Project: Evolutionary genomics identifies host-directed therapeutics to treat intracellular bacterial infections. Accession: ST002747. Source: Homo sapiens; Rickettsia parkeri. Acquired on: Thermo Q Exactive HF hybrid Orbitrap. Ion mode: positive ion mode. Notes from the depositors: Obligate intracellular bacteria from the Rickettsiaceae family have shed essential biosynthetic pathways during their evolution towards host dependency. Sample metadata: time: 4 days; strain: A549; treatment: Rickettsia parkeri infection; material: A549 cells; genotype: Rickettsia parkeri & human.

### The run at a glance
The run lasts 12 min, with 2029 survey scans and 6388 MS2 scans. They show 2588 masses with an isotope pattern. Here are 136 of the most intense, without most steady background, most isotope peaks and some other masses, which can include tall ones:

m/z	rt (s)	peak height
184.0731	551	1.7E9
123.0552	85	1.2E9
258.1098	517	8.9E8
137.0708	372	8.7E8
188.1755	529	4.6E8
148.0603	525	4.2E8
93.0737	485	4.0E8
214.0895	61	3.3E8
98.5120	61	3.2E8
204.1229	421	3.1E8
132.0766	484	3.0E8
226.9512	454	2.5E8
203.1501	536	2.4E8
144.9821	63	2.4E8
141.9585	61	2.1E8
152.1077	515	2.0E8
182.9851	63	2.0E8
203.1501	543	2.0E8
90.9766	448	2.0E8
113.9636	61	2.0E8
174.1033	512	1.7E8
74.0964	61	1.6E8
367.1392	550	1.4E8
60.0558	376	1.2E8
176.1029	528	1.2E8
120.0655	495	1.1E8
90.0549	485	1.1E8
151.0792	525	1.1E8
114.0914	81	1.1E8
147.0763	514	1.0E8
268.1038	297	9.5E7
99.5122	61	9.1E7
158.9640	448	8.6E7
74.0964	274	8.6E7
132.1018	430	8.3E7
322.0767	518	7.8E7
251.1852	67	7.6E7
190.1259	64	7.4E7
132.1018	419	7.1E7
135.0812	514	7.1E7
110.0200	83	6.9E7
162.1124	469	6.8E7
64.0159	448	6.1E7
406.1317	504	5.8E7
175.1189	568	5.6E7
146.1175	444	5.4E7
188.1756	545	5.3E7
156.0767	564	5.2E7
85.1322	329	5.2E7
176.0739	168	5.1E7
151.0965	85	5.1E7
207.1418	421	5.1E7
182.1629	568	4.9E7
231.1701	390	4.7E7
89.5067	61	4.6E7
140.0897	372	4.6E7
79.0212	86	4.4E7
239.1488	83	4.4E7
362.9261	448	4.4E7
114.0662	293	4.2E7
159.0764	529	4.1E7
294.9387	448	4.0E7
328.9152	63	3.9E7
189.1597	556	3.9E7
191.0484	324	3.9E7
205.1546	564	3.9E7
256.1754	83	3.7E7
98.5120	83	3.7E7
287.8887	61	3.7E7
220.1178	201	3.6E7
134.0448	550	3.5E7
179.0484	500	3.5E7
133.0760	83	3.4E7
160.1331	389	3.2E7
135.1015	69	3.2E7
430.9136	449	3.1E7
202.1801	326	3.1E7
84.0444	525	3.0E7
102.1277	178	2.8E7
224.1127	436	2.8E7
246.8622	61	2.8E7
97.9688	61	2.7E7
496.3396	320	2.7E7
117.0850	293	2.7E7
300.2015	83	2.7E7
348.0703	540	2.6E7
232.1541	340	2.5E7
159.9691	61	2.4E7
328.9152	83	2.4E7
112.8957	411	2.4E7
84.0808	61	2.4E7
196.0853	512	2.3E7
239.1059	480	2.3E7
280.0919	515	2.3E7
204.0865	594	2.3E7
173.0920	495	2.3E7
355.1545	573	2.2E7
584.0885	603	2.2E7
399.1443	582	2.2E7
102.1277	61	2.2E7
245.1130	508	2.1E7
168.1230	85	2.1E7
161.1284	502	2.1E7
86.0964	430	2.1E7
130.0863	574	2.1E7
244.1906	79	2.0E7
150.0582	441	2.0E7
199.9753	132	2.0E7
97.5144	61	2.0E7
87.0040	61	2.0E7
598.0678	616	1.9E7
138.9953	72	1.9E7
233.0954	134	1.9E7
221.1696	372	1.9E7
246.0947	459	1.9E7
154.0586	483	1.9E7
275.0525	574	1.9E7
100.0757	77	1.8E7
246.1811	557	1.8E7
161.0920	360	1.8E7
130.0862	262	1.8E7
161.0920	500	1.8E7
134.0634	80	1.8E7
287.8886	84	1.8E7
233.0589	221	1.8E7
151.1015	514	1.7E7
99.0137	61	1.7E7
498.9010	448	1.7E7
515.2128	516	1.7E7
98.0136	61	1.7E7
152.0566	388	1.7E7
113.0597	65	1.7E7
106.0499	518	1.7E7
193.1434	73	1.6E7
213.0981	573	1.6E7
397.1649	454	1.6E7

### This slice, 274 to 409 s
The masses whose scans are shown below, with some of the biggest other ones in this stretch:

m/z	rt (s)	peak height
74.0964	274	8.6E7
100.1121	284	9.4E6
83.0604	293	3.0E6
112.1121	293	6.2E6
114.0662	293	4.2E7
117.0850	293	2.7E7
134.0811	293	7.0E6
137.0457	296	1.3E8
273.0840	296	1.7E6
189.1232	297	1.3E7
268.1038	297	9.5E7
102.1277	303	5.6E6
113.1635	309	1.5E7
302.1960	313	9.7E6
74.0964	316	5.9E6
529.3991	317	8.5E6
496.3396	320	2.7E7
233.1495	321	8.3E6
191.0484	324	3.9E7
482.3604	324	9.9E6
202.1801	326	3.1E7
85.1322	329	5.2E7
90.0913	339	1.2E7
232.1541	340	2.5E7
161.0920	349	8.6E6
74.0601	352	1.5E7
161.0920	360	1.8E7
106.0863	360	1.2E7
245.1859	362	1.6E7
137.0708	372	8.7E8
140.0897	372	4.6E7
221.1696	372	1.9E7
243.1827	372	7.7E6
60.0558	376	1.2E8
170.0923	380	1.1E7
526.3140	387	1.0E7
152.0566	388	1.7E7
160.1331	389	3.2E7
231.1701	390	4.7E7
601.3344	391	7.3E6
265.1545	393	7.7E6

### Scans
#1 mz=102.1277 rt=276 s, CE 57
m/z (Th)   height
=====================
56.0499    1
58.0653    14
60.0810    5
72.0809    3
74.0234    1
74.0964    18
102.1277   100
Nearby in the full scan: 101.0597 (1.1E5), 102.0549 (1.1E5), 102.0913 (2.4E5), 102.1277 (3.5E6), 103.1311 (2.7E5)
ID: Composition C6H16N+; not identified further.
Peak formulas, by exact mass:
  m/z 58.0653 C3H8N+
  m/z 60.0810 C3H10N+
  m/z 72.0809 C4H10N+
  m/z 74.0964 C4H12N+
  m/z 102.1277 C6H16N+ precursor

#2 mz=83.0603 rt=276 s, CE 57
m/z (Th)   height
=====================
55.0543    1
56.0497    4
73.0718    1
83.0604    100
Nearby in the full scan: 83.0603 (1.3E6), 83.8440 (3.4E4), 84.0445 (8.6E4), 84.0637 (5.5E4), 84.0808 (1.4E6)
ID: C4H7N2+; most likely C4H6N2 as [M+H]+. No structure assigned.
Peak formulas, by exact mass:
  m/z 56.0497 C3H6N+
  m/z 83.0604 C4H7N2+ precursor
Possible structures for C4H6N2 [M+H]+ (probability):
  Fomepizole, Cc1cn[nH]c1 31%
  1-Methylimidazole, Cn1ccnc1 6%
  4-methylimidazole, Cc1cnc[nH]1 4%
  none of these 59%

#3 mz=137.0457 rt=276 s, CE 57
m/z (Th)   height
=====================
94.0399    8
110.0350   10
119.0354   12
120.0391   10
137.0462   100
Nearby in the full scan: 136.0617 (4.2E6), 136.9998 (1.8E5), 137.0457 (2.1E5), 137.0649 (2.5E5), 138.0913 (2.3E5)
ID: C5H5N4O+; most likely C5H4N4O as [M+H]+. No structure assigned.
Peak formulas, by exact mass:
  m/z 94.0399 C4H4N3+
  m/z 110.0350 C4H4N3O+
  m/z 119.0354 C5H3N4+
  m/z 137.0462 C5H5N4O+ precursor
Possible structures for C5H4N4O [M+H]+ (probability):
  Hypoxanthine, Oc1ncnc2nc[nH]c12 27%
  Allopurinol, Oc1ncnc2n[nH]cc12 3%
  none of these 70%

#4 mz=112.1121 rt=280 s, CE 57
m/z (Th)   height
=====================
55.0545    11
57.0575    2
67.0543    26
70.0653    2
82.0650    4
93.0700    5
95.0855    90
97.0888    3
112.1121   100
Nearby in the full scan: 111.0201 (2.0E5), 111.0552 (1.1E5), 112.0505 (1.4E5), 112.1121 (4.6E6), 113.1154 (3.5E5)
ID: Composition C7H14N+; not identified further.
Peak formulas, by exact mass:
  m/z 55.0545 C4H7+
  m/z 67.0543 C5H7+
  m/z 82.0650 C5H8N+
  m/z 95.0855 C7H11+
  m/z 112.1121 C7H14N+ precursor

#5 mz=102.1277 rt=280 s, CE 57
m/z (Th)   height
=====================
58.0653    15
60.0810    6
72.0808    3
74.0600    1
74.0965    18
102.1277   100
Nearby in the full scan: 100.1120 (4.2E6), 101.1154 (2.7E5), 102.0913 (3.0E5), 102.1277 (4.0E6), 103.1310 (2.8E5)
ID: Composition C6H16N+; not identified further.
Peak formulas, by exact mass:
  m/z 58.0653 C3H8N+
  m/z 60.0810 C3H10N+
  m/z 72.0808 C4H10N+
  m/z 74.0965 C4H12N+
  m/z 102.1277 C6H16N+ precursor

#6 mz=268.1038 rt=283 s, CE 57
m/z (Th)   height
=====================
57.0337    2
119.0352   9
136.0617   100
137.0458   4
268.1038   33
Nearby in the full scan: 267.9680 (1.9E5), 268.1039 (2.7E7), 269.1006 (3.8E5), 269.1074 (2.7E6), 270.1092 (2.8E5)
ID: Level 2: Adenosine | C10H13N5O4 | [M+H]+ | Nc1ncnc2c1ncn2C1OC(CO)C(O)C1O.
Peak formulas, by exact mass:
  m/z 57.0337 C3H5O+
  m/z 119.0352 C5H3N4+
  m/z 136.0617 C5H6N5+ protonated adenine
  m/z 137.0458 C5H5N4O+
  m/z 268.1038 C10H14N5O4+ precursor

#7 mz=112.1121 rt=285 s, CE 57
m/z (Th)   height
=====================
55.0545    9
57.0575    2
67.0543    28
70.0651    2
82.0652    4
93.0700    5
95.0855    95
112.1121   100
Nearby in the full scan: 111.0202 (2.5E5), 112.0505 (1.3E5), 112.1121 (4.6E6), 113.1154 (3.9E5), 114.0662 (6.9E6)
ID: Composition C7H14N+; not identified further.
Peak formulas, by exact mass:
  m/z 55.0545 C4H7+
  m/z 67.0543 C5H7+
  m/z 95.0855 C7H11+
  m/z 112.1121 C7H14N+ precursor

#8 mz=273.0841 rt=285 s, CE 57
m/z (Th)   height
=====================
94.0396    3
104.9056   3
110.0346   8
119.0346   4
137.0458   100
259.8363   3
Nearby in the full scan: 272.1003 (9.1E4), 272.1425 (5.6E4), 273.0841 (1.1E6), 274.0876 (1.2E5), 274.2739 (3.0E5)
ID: Elutes with scan 3, and together they fit one molecule, C5H4N4O, as [M+H]+ there and [2M+H]+ here. The ion is then C10H9N8O2+.
Peak formulas, by exact mass:
  m/z 110.0346 C4H4N3O+
  m/z 119.0346 C5H3N4+
  m/z 137.0458 C5H5N4O+

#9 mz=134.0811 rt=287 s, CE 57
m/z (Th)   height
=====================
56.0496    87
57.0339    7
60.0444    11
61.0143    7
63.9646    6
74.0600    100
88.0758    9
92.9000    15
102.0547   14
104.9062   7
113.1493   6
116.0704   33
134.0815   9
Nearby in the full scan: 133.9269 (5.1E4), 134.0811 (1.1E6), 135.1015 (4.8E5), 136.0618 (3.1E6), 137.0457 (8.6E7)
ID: C5H12NO3+; most likely C5H11NO3 as [M+H]+. No structure assigned.
Peak formulas, by exact mass:
  m/z 56.0496 C3H6N+
  m/z 57.0339 C3H5O+
  m/z 60.0444 C2H6NO+
  m/z 74.0600 C3H8NO+
  m/z 88.0758 C4H10NO+
  m/z 102.0547 C4H8NO2+
  m/z 116.0704 C5H10NO2+
  m/z 134.0815 C5H12NO3+ precursor
Possible structures for C5H11NO3 [M+H]+ (probability):
  methyl (2S)-2-amino-4-hydroxybutanoate, COC(=O)C(N)CCO (in silico) 13%
  methyl (2S,3S)-2-amino-3-hydroxybutanoate, COC(=O)C(N)C(C)O 5%
  none of these 82%

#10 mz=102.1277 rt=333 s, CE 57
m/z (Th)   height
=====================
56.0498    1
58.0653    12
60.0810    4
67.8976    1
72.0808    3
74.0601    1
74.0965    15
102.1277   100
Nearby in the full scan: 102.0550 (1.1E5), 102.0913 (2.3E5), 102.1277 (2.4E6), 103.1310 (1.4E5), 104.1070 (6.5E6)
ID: Likely Triethylamine, CCN(CC)CC (C6H15N, [M+H]+).
Peak formulas, by exact mass:
  m/z 58.0653 C3H8N+
  m/z 60.0810 C3H10N+
  m/z 72.0808 C4H10N+
  m/z 74.0965 C4H12N+
  m/z 102.1277 C6H16N+ precursor
Possible structures for C6H15N [M+H]+ (probability):
  Triethylamine, CCN(CC)CC 76%
  none of these 24%

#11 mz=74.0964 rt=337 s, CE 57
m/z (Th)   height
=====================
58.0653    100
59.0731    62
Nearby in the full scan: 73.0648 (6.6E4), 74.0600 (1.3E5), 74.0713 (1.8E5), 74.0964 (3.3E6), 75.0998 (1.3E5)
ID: Composition C4H12N+; not identified further. May be an in-source fragment.
Peak formulas, by exact mass:
  m/z 58.0653 C3H8N+

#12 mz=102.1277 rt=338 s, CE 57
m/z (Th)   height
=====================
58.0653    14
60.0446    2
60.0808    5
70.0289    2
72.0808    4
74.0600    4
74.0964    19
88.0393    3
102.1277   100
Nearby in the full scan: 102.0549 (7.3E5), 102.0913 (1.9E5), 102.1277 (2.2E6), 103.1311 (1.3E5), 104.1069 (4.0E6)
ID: Likely Triethylamine, CCN(CC)CC (C6H15N, [M+H]+).
Peak formulas, by exact mass:
  m/z 58.0653 C3H8N+
  m/z 60.0808 C3H10N+
  m/z 72.0808 C4H10N+
  m/z 74.0964 C4H12N+
  m/z 102.1277 C6H16N+ precursor
Possible structures for C6H15N [M+H]+ (probability):
  Triethylamine, CCN(CC)CC 74%
  none of these 26%

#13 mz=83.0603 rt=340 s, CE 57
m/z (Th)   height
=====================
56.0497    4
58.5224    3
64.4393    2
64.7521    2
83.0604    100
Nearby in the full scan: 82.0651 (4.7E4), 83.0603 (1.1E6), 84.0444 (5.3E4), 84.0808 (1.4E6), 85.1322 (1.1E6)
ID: Composition C4H7N2+; not identified further. This scan alone may not settle the call.

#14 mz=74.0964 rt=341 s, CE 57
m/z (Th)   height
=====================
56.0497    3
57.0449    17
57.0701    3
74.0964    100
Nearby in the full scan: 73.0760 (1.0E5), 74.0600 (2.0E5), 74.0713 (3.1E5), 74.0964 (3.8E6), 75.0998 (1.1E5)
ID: Composition C4H12N+; not identified further. May be an in-source fragment.

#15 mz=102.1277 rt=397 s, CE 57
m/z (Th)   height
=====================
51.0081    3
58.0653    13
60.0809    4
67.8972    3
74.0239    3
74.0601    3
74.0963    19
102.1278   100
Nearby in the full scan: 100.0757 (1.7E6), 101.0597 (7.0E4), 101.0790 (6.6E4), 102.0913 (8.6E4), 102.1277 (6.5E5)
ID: C6H16N+; most likely C6H15N as [M+H]+. No structure assigned. Likely class: Organonitrogen compounds.
Peak formulas, by exact mass:
  m/z 58.0653 C3H8N+
  m/z 60.0809 C3H10N+
  m/z 74.0963 C4H12N+
  m/z 102.1278 C6H16N+ precursor
Possible structures (probability):
  Dipropylamine, CCCNCCC as [M+H]+ 38%
  trimethyl(propyl)azanium, CCC[N+](C)(C)C as [M]+ 4%
  none of these 58%

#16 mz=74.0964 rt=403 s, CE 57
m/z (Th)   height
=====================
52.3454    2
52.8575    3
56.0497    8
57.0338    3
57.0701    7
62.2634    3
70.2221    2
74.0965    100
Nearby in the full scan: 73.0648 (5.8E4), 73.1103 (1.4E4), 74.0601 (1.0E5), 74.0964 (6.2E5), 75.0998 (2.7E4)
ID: Ion formula probably C4H12N+. May be an in-source fragment.

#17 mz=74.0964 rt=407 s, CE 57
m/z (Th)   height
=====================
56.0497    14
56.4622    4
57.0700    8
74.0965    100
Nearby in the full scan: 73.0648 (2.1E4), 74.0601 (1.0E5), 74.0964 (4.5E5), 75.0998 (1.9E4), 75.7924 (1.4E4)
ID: Ion formula probably C4H12N+.

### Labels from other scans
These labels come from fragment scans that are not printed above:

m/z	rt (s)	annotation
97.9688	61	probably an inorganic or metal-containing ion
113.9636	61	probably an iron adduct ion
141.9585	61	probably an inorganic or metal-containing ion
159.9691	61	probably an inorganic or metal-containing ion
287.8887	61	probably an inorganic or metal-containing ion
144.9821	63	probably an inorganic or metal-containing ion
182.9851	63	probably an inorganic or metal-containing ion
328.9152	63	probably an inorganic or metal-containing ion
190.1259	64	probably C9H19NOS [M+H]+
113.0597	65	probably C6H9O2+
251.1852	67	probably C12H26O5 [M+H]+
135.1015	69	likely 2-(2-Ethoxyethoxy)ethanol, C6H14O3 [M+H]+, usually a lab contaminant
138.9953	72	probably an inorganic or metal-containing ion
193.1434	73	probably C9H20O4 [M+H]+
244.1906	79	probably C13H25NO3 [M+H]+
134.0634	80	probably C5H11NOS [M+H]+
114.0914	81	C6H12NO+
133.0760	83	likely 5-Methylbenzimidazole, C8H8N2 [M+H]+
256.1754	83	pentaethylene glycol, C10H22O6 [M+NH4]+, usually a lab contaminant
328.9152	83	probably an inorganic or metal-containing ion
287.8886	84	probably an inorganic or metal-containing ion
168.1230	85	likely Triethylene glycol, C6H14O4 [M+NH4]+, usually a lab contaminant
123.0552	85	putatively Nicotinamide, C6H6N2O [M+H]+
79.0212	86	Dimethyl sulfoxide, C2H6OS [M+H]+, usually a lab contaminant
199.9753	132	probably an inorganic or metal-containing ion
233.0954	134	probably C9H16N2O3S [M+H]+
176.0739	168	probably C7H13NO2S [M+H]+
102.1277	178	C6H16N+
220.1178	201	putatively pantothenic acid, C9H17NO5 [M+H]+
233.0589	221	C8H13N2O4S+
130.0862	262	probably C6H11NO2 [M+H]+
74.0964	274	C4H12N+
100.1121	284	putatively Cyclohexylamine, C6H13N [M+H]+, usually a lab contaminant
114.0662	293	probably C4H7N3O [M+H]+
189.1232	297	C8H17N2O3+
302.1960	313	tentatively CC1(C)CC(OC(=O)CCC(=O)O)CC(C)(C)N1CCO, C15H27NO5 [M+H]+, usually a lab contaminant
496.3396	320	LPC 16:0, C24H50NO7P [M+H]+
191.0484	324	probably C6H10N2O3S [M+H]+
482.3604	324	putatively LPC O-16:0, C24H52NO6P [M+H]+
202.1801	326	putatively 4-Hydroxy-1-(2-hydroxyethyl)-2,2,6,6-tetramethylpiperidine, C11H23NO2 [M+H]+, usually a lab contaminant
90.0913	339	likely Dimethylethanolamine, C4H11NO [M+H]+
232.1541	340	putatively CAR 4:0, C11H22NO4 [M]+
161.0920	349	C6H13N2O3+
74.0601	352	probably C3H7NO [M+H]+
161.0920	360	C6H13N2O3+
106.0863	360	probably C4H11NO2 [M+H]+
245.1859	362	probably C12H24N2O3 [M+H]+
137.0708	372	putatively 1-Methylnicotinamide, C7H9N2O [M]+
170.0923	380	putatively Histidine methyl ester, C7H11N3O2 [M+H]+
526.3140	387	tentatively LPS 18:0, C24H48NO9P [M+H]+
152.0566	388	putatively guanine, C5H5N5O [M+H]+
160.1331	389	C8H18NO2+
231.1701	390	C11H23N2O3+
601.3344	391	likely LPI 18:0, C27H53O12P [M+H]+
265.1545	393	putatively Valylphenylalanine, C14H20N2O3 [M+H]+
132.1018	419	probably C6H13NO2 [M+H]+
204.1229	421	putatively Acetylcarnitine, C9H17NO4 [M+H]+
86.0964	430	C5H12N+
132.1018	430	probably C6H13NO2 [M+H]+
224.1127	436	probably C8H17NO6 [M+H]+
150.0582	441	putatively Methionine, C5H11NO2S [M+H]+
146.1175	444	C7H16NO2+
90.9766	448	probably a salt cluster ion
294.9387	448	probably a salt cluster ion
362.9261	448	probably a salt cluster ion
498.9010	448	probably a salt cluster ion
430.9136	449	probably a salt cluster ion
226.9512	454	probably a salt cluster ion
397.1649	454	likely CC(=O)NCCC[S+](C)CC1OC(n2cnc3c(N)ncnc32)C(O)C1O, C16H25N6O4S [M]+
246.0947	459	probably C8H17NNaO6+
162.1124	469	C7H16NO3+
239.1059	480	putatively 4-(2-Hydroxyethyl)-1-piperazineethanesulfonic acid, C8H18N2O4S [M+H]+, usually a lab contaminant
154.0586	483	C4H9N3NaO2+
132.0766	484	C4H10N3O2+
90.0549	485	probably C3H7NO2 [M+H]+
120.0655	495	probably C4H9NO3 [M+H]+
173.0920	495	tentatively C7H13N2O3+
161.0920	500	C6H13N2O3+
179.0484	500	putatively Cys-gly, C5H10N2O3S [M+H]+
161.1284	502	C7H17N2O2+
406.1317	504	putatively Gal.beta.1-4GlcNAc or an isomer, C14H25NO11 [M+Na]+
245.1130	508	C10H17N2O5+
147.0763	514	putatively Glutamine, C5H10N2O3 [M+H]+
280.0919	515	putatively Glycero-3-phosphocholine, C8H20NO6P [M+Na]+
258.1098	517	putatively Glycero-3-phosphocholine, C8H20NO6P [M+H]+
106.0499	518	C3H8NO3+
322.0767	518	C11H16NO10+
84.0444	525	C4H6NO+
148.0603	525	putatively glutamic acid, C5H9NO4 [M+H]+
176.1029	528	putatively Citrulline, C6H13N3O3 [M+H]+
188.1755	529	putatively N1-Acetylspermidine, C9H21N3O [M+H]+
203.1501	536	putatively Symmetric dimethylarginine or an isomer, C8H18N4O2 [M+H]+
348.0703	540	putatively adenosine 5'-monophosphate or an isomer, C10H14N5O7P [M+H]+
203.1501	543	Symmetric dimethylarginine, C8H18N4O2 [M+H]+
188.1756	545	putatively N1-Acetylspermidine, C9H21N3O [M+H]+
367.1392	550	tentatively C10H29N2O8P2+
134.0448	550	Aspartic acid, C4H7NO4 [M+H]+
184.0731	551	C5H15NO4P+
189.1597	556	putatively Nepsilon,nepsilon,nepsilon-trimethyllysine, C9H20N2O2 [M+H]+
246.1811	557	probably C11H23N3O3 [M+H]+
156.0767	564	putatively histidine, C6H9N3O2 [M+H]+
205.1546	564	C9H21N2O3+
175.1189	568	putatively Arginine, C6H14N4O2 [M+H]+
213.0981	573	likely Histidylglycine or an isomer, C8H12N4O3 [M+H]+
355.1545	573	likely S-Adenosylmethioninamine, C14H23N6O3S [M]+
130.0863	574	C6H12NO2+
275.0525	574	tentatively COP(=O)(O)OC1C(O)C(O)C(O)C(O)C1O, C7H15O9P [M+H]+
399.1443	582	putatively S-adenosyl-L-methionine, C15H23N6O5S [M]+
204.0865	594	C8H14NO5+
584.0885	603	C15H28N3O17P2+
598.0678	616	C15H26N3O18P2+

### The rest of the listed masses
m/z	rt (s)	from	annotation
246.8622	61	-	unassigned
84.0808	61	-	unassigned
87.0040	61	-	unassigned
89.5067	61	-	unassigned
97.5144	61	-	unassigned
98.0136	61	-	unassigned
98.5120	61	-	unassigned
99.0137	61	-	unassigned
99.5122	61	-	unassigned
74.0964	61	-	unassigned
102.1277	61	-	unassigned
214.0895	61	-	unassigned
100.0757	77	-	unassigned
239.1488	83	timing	probably [M+H]+ of the molecule that gives 256.1754 (pentaethylene glycol), usually a lab contaminant
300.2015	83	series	probably an ethoxylated polymer, in a series 44.026 Da apart in neutral mass
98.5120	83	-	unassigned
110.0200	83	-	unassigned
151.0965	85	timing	probably [M+H]+ of the molecule that gives 168.1230 (likely Triethylene glycol), usually a lab contaminant
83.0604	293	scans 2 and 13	probably C4H6N2 [M+H]+
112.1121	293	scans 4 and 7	C7H14N+
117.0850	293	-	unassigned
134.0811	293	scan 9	probably C5H11NO3 [M+H]+
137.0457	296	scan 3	probably C5H4N4O [M+H]+
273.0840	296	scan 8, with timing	probably [2M+H]+ of the molecule that gives 137.0457 (C5H4N4O)
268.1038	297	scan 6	putatively Adenosine, C10H13N5O4 [M+H]+
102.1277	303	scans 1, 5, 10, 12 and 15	likely Triethylamine, C6H15N [M+H]+, usually a lab contaminant
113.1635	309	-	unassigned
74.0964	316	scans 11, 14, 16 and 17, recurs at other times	C4H12N+ (perhaps background, or a peak's tail)
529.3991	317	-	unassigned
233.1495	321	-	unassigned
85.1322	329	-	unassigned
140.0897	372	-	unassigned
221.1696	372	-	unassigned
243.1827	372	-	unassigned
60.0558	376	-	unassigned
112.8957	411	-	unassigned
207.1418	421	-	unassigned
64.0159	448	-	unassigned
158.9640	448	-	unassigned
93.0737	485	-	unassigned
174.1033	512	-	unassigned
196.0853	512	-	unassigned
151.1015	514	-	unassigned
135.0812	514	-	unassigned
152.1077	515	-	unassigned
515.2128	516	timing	probably [2M+H]+ of the molecule that gives 258.1098 (putatively Glycero-3-phosphocholine)
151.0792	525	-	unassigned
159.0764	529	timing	probably [M+H-NH3]+ of the molecule that gives 176.1029 (putatively Citrulline)
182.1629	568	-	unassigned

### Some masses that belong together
- At 83 s, 2 masses probably come from one molecule, pentaethylene glycol (C10H22O6), usually a lab contaminant: 256.1754 [M+NH4]+ and 239.1488 [M+H]+.
- At 85 s, 2 masses probably come from one molecule, likely Triethylene glycol (C6H14O4), usually a lab contaminant: 168.1230 [M+NH4]+ and 151.0965 [M+H]+.
- At 296 s, 2 masses probably come from one molecule, C5H4N4O: 137.0457 [M+H]+ and 273.0840 [2M+H]+.
- At 517 s, 2 masses probably come from one molecule, putatively Glycero-3-phosphocholine (C8H20NO6P): 258.1098 [M+H]+ and 515.2128 [2M+H]+.
- At 528 s, 2 masses probably come from one molecule, putatively Citrulline (C6H13N3O3): 176.1029 [M+H]+ and 159.0764 [M+H-NH3]+.